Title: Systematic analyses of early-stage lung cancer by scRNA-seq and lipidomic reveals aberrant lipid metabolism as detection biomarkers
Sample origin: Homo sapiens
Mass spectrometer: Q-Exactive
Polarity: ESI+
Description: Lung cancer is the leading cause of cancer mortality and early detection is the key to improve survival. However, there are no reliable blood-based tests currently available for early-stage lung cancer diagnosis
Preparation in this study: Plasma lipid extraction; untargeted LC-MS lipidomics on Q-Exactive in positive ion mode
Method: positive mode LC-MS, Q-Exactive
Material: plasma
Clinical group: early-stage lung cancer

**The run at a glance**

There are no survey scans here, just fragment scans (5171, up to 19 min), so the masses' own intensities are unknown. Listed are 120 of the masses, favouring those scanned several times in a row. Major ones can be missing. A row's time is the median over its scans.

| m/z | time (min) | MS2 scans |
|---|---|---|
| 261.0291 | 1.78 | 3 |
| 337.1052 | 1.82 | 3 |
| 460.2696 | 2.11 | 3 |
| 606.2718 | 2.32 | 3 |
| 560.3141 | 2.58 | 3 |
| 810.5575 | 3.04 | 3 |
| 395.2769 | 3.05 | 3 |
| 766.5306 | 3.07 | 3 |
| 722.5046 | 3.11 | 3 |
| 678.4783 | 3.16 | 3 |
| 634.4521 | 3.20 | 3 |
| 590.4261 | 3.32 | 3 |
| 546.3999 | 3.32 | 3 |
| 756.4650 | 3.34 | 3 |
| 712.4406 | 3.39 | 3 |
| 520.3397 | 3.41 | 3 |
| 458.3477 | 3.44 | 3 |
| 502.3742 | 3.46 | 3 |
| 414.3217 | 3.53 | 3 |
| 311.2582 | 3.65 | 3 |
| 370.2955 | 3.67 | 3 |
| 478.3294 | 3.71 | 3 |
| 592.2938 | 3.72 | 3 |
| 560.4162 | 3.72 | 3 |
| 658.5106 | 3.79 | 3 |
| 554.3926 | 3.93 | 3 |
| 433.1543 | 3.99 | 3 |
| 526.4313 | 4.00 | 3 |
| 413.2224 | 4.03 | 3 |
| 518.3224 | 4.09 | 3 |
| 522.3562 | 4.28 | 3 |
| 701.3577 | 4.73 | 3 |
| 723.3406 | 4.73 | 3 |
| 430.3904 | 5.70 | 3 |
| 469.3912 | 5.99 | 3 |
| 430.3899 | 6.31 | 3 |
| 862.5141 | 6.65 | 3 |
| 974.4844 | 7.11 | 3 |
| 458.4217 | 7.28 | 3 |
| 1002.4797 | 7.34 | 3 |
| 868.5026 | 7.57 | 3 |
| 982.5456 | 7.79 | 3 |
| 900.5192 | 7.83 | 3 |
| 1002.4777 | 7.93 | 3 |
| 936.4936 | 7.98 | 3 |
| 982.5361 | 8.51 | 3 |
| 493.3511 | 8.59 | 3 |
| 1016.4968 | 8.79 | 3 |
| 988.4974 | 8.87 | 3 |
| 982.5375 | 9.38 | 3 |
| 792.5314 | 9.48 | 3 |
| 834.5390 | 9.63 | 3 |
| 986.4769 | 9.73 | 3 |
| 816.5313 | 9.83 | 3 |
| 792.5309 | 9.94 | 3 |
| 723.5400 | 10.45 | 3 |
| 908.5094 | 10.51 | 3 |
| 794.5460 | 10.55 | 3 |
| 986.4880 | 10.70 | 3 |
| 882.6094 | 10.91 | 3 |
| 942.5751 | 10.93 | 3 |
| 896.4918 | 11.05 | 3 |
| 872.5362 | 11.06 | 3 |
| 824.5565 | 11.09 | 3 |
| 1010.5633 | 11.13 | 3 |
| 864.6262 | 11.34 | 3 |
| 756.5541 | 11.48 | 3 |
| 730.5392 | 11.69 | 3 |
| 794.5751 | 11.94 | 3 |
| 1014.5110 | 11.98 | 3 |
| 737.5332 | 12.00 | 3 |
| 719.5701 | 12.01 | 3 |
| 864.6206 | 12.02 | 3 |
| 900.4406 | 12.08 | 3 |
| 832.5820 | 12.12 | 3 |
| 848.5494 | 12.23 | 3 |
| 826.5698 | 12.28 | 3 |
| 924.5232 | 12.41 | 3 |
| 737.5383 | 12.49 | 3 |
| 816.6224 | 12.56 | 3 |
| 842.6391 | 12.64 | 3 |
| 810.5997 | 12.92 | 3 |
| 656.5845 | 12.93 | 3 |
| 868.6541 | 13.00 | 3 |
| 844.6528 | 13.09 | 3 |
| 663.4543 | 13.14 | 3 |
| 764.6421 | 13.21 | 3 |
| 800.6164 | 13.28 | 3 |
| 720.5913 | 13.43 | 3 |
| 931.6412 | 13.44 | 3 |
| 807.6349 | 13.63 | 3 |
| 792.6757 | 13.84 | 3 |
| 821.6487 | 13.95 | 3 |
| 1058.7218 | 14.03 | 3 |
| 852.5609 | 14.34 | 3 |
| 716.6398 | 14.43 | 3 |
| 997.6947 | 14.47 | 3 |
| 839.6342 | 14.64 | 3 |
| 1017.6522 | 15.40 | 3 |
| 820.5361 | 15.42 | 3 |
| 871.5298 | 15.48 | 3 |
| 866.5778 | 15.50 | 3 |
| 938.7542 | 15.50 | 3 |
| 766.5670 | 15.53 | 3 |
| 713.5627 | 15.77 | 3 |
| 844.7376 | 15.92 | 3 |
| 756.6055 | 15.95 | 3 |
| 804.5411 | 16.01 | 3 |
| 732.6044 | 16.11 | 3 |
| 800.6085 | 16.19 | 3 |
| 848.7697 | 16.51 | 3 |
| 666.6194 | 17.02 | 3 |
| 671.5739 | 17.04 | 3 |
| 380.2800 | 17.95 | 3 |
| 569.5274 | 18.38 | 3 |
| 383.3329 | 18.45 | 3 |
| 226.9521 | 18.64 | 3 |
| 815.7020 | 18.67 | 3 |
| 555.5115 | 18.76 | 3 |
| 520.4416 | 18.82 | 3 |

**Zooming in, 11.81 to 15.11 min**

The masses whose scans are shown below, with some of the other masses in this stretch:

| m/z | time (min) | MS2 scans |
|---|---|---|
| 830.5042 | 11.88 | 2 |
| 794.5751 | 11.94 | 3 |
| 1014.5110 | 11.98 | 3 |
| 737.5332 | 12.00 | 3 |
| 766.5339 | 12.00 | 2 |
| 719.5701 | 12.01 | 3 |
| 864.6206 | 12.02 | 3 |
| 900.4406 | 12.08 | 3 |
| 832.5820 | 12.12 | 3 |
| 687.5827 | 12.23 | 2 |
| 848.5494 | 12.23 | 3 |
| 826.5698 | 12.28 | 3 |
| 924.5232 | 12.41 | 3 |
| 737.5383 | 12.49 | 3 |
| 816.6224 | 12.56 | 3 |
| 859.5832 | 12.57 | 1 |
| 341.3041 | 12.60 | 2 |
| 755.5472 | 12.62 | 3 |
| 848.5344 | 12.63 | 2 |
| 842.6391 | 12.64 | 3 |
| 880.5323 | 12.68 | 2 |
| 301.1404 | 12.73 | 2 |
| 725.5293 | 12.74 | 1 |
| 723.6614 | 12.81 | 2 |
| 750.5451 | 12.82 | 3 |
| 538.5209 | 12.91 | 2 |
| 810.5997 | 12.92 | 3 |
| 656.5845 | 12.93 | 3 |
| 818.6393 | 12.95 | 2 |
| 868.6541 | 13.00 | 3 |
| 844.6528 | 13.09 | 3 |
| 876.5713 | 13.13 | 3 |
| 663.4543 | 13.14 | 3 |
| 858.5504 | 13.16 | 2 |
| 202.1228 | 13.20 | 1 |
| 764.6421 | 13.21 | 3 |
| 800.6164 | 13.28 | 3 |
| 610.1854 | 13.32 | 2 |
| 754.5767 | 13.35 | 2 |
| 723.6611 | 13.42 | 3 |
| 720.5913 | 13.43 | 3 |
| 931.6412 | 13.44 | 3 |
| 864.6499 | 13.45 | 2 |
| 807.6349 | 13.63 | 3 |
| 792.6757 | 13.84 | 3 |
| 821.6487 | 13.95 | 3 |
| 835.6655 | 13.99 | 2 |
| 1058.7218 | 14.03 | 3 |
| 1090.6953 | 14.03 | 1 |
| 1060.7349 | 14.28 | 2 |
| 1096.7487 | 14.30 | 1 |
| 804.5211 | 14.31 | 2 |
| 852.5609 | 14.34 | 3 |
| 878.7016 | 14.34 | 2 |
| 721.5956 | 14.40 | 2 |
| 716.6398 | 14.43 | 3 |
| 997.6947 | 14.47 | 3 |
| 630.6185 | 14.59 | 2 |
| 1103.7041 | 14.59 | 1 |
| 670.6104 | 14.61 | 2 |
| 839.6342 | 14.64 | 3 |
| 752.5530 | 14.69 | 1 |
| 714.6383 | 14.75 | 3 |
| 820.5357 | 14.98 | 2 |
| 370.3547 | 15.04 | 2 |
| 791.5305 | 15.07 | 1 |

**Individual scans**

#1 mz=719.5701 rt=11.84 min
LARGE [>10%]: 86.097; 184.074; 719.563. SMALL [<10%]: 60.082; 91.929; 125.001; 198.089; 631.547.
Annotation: C39H80N2O7P+; most likely C39H79N2O7P as [M+H]+. No structure assigned.
Assigned peaks: 198.089 C6H17NO4P+; 125.001 C2H6O4P+; 86.097 C5H12N+

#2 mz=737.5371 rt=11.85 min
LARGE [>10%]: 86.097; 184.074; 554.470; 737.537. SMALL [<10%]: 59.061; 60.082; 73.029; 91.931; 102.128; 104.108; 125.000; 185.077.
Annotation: Small ions: 104.108 C5H14NO+, 102.128 C6H16N+, 86.097 C5H12N+, 59.061 C2H7N2+.

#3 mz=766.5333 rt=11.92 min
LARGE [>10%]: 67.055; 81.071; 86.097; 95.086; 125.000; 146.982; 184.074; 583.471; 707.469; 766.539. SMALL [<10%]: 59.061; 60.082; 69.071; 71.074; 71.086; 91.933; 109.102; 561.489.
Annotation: C41H78NNaO8P+; most likely C41H78NO8P as [M+Na]+. No structure assigned. Likely class: Glycerophospholipids.
Assigned peaks: 766.539 precursor; 707.469 C38H69NaO8P+ (loss of C3H9N); 146.982 C2H5NaO4P+; 109.102 C8H13+; 95.086 C7H11+; 86.097 C5H12N+; 81.071 C6H9+; 71.086 C5H11+; 69.071 C5H9+; 67.055 C5H7+

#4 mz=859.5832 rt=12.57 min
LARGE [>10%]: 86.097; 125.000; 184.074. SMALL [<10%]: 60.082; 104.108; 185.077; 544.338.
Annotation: Ion formula probably C46H85NO11P+. The selected precursor is its M+1 isotope peak.

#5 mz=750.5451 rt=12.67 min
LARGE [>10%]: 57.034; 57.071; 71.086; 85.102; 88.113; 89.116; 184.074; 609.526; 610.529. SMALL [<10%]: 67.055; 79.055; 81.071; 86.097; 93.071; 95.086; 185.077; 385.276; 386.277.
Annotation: Neutral losses: C2H8NO4P to 609.526. Small ions: 88.113 C5H14N+, 86.097 C5H12N+, 85.102 C6H13+, 79.055 C6H7+, 71.086 C5H11+, 67.055 C5H7+, 57.071 C4H9+, 57.034 C3H5O+. Ranked ion formulas (unconfirmed): C43H77NO7P+, score 0.40.

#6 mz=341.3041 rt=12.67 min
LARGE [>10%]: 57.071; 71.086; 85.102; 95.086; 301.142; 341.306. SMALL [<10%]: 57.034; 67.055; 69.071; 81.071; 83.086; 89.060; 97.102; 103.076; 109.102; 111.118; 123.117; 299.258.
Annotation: Ion formula probably C21H41O3+.
Assigned peaks: 341.306 precursor; 299.258 C18H35O3+ (loss of C3H6); 123.117 C9H15+; 111.118 C8H15+; 109.102 C8H13+; 103.076 C5H11O2+; 97.102 C7H13+; 95.086 C7H11+; 85.102 C6H13+; 83.086 C6H11+; 81.071 C6H9+; 71.086 C5H11+; 69.071 C5H9+; 67.055 C5H7+; 57.071 C4H9+; 57.034 C3H5O+

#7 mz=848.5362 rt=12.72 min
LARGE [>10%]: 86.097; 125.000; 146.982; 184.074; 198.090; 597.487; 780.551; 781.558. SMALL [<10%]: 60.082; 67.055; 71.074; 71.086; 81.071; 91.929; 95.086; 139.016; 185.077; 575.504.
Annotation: Ion formula probably C45H80NNaO10P+. Another ion of the same compound would help confirm this.
Assigned peaks: 146.982 C2H5NaO4P+; 95.086 C7H11+; 86.097 C5H12N+; 81.071 C6H9+; 71.086 C5H11+; 67.055 C5H7+; 60.082 C3H10N+

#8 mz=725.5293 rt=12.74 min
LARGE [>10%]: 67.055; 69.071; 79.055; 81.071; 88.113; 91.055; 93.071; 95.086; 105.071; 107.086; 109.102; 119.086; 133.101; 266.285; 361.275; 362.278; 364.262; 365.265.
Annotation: Likely the lipid PE O-36:5 (C41H74NO7P, [M+H]+). The selected precursor is its M+1 isotope peak.

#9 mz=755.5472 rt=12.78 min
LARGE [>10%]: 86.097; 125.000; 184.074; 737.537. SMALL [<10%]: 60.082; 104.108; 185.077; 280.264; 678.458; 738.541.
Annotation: Neutral losses: H2O to 737.537. Small ions: 104.108 C5H14NO+, 86.097 C5H12N+.

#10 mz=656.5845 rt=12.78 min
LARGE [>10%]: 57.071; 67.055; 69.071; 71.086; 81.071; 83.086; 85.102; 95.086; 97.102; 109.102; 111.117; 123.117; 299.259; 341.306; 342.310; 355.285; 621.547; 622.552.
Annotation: Ion formula probably C39H78NO6+.
Assigned peaks: 621.547 C39H73O5+ (loss of H2O + NH3); 355.285 C21H39O4+; 341.306 C21H41O3+; 299.259 C18H35O3+; 123.117 C9H15+; 111.117 C8H15+; 109.102 C8H13+; 97.102 C7H13+; 95.086 C7H11+; 85.102 C6H13+; 83.086 C6H11+; 81.071 C6H9+; 71.086 C5H11+; 69.071 C5H9+; 67.055 C5H7+; 57.071 C4H9+

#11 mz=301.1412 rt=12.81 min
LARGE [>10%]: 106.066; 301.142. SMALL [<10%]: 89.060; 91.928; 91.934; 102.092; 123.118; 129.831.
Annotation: Small ions: 123.118 C9H15+, 106.066 C7H8N+, 89.060 C4H9O2+. Often a marker: 89.060 (polyethylene glycol unit); isomers are possible.

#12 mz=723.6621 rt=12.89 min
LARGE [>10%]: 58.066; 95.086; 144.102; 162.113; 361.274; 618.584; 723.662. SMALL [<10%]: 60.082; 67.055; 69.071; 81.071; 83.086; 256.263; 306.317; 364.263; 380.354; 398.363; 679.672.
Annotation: Neutral losses: CO2 to 679.672. Small ions: 95.086 C7H11+, 83.086 C6H11+, 81.071 C6H9+, 69.071 C5H9+, 67.055 C5H7+, 60.082 C3H10N+, 58.066 C3H8N+. Ranked ion formulas (unconfirmed): C44H87N2O5+, score 0.44.

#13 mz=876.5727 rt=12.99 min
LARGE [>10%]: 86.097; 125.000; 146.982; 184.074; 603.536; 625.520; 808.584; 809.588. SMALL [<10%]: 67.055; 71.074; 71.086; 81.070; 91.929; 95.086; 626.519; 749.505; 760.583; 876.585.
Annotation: Small ions: 95.086 C7H11+, 86.097 C5H12N+, 81.070 C6H9+, 67.055 C5H7+.

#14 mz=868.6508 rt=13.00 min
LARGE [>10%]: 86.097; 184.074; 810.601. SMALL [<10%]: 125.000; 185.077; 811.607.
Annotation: Ion formula probably C49H91NO9P+. Another ion of the same compound would help confirm this.
Assigned peaks: 810.601 C46H85NO8P+ (loss of C3H6O); 125.000 C2H6O4P+; 86.097 C5H12N+

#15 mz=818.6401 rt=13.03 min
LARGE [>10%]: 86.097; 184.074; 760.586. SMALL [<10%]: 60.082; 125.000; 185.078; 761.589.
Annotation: Ion formula probably C47H90NNaO6P+. Another ion of the same compound would help confirm this.
Assigned peaks: 86.097 C5H12N+

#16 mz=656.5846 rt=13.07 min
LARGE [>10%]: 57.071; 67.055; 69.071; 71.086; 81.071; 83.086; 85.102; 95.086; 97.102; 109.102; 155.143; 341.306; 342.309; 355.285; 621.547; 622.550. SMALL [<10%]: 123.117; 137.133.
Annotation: Ion formula probably C39H78NO6+.
Assigned peaks: 621.547 C39H73O5+ (loss of H2O + NH3); 355.285 C21H39O4+; 341.306 C21H41O3+; 155.143 C10H19O+; 137.133 C10H17+; 123.117 C9H15+; 109.102 C8H13+; 97.102 C7H13+; 95.086 C7H11+; 85.102 C6H13+; 83.086 C6H11+; 81.071 C6H9+; 71.086 C5H11+; 69.071 C5H9+; 67.055 C5H7+; 57.071 C4H9+

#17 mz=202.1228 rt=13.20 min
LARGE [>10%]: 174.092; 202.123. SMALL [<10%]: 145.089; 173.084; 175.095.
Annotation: [M+H]+ of C13H15NO; best candidate, uncertain: 6-ethoxy-2,4-dimethylquinoline, CCOc1ccc2nc(C)cc(C)c2c1.
Chance of each structure for C13H15NO [M+H]+: 6-ethoxy-2,4-dimethylquinoline, CCOc1ccc2nc(C)cc(C)c2c1, p=0.67; other, p=0.33
Assigned peaks: 202.123 precursor; 174.092 C11H12NO+ (loss of C2H4)

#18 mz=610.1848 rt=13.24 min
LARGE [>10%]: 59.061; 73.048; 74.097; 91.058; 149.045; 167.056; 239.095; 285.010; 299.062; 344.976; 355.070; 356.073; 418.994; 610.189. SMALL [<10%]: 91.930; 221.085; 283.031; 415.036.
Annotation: Reads as siloxane background ion.

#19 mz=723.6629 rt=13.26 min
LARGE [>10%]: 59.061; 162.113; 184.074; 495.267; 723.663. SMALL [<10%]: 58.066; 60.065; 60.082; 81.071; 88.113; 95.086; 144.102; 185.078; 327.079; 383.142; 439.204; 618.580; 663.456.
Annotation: Small ions: 95.086 C7H11+, 88.113 C5H14N+, 81.071 C6H9+, 60.082 C3H10N+, 59.061 C2H7N2+, 58.066 C3H8N+. Ranked ion formulas (unconfirmed): C44H87N2O5+, score 0.20.

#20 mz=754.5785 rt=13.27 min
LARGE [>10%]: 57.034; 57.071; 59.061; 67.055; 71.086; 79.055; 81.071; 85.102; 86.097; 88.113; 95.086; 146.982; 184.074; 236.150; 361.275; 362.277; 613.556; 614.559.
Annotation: Ion formula probably C43H81NO7P+. Likely class: Glycerophospholipids.
Assigned peaks: 613.556 C41H73O3+; 361.275 C23H37O3+; 95.086 C7H11+; 88.113 C5H14N+; 86.097 C5H12N+; 85.102 C6H13+; 81.071 C6H9+; 79.055 C6H7+; 71.086 C5H11+; 67.055 C5H7+; 57.071 C4H9+; 57.034 C3H5O+

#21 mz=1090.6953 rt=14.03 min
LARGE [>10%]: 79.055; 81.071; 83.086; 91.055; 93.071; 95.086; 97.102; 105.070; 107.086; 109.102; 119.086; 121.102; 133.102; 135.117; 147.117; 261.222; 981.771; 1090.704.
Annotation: Small ions: 135.117 C10H15+, 133.102 C10H13+, 121.102 C9H13+, 119.086 C9H11+, 109.102 C8H13+, 107.086 C8H11+, 105.070 C8H9+, 97.102 C7H13+, 95.086 C7H11+, 93.071 C7H9+, 91.055 C7H7+, 83.086 C6H11+, 81.071 C6H9+, 79.055 C6H7+. Often a marker: 91.055 (benzyl or tropylium); isomers are possible.

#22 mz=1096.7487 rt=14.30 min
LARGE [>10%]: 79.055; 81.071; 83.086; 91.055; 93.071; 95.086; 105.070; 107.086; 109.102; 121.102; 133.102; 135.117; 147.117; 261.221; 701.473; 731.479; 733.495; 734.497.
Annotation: Small ions: 147.117 C11H15+, 135.117 C10H15+, 133.102 C10H13+, 121.102 C9H13+, 109.102 C8H13+, 107.086 C8H11+, 105.070 C8H9+, 95.086 C7H11+, 93.071 C7H9+, 91.055 C7H7+, 83.086 C6H11+, 81.071 C6H9+, 79.055 C6H7+. Often a marker: 91.055 (benzyl or tropylium); isomers are possible.

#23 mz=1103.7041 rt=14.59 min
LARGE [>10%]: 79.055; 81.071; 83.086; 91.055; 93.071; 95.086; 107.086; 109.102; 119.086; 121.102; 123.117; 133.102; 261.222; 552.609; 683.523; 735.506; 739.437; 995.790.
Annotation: Small ions: 133.102 C10H13+, 123.117 C9H15+, 121.102 C9H13+, 119.086 C9H11+, 109.102 C8H13+, 107.086 C8H11+, 95.086 C7H11+, 93.071 C7H9+, 91.055 C7H7+, 83.086 C6H11+, 81.071 C6H9+, 79.055 C6H7+. Often a marker: 91.055 (benzyl or tropylium); isomers are possible.

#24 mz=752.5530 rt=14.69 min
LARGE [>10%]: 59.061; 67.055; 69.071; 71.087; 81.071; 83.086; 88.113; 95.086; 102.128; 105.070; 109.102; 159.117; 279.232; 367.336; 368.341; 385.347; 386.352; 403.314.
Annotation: Small ions: 109.102 C8H13+, 105.070 C8H9+, 102.128 C6H16N+, 95.086 C7H11+, 88.113 C5H14N+, 83.086 C6H11+, 81.071 C6H9+, 71.087 C5H11+, 69.071 C5H9+, 67.055 C5H7+, 59.061 C2H7N2+.

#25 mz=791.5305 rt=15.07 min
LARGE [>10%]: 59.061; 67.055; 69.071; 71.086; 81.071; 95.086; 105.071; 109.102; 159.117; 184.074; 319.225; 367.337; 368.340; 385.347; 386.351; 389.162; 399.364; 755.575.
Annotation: Small ions: 159.117 C12H15+, 109.102 C8H13+, 105.071 C8H9+, 95.086 C7H11+, 81.071 C6H9+, 71.086 C5H11+, 69.071 C5H9+, 67.055 C5H7+, 59.061 C2H7N2+.

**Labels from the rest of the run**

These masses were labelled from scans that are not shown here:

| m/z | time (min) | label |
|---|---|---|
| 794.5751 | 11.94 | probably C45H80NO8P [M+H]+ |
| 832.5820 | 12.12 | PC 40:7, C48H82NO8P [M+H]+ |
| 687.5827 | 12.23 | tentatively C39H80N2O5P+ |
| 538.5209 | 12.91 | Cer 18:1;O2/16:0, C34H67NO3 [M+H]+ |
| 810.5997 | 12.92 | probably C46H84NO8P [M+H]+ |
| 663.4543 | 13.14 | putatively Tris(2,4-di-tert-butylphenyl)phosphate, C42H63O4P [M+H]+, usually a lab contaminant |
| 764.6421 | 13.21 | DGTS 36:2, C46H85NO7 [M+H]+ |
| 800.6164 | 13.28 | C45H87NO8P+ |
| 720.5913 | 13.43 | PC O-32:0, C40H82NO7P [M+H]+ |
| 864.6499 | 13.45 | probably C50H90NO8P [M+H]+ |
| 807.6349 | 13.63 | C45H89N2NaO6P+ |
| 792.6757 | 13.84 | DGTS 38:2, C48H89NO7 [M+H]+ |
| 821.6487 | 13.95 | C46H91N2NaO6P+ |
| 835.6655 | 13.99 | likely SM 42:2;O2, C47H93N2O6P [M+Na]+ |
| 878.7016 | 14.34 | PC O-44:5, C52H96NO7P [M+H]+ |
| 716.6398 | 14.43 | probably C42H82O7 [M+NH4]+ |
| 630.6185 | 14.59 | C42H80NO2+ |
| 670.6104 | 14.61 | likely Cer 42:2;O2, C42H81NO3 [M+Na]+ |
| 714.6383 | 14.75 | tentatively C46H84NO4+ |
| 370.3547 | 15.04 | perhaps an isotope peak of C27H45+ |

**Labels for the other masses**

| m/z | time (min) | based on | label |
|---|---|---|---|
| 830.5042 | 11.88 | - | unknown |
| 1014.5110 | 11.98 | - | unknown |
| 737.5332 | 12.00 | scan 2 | unknown |
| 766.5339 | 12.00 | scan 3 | probably C41H78NO8P [M+Na]+ |
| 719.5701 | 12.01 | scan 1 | probably C39H79N2O7P [M+H]+ |
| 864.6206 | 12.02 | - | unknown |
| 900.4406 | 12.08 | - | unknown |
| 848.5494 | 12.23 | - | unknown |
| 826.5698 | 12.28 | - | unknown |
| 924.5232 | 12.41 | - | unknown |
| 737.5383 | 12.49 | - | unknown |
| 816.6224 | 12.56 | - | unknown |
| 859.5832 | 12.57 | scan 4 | perhaps an isotope peak of C46H85NO11P+ |
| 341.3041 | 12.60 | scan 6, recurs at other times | tentatively C21H41O3+ (perhaps background, or a peak's tail) |
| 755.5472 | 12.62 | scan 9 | unknown |
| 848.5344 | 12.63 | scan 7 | tentatively C45H80NNaO10P+ |
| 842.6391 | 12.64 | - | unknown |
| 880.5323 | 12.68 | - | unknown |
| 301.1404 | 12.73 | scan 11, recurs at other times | unknown (perhaps background, or a peak's tail) |
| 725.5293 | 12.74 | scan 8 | perhaps an isotope peak of C41H75NO7P+ |
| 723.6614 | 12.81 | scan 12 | unknown |
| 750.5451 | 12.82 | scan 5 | unknown |
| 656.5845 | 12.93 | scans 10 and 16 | tentatively C39H78NO6+ |
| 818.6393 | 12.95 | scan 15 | tentatively C47H90NNaO6P+ |
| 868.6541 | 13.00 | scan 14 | tentatively C49H91NO9P+ |
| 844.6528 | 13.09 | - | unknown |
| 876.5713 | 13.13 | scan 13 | unknown |
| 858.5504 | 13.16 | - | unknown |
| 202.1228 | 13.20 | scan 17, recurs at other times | tentatively 6-ethoxy-2,4-dimethylquinoline, C13H15NO [M+H]+ (perhaps background, or a peak's tail) |
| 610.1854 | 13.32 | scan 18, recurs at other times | probably a siloxane background ion (perhaps background, or a peak's tail) |
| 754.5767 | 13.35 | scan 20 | tentatively C43H81NO7P+ |
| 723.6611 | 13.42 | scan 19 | unknown |
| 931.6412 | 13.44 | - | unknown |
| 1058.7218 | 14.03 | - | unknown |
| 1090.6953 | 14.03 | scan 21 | unknown |
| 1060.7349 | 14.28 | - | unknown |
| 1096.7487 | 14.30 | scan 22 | unknown |
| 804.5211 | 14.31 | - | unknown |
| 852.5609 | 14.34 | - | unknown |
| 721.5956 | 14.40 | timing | probably [M+Na]+ of the molecule that gives 716.6398 (C42H82O7) |
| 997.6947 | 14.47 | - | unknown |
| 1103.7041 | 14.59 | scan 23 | unknown |
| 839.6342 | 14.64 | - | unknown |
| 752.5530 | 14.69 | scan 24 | unknown |
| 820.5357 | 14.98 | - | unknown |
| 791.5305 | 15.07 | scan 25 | unknown |

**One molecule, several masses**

- At 14.43 min, 2 masses probably come from one molecule, C42H82O7: 716.6398 [M+NH4]+ and 721.5956 [M+Na]+.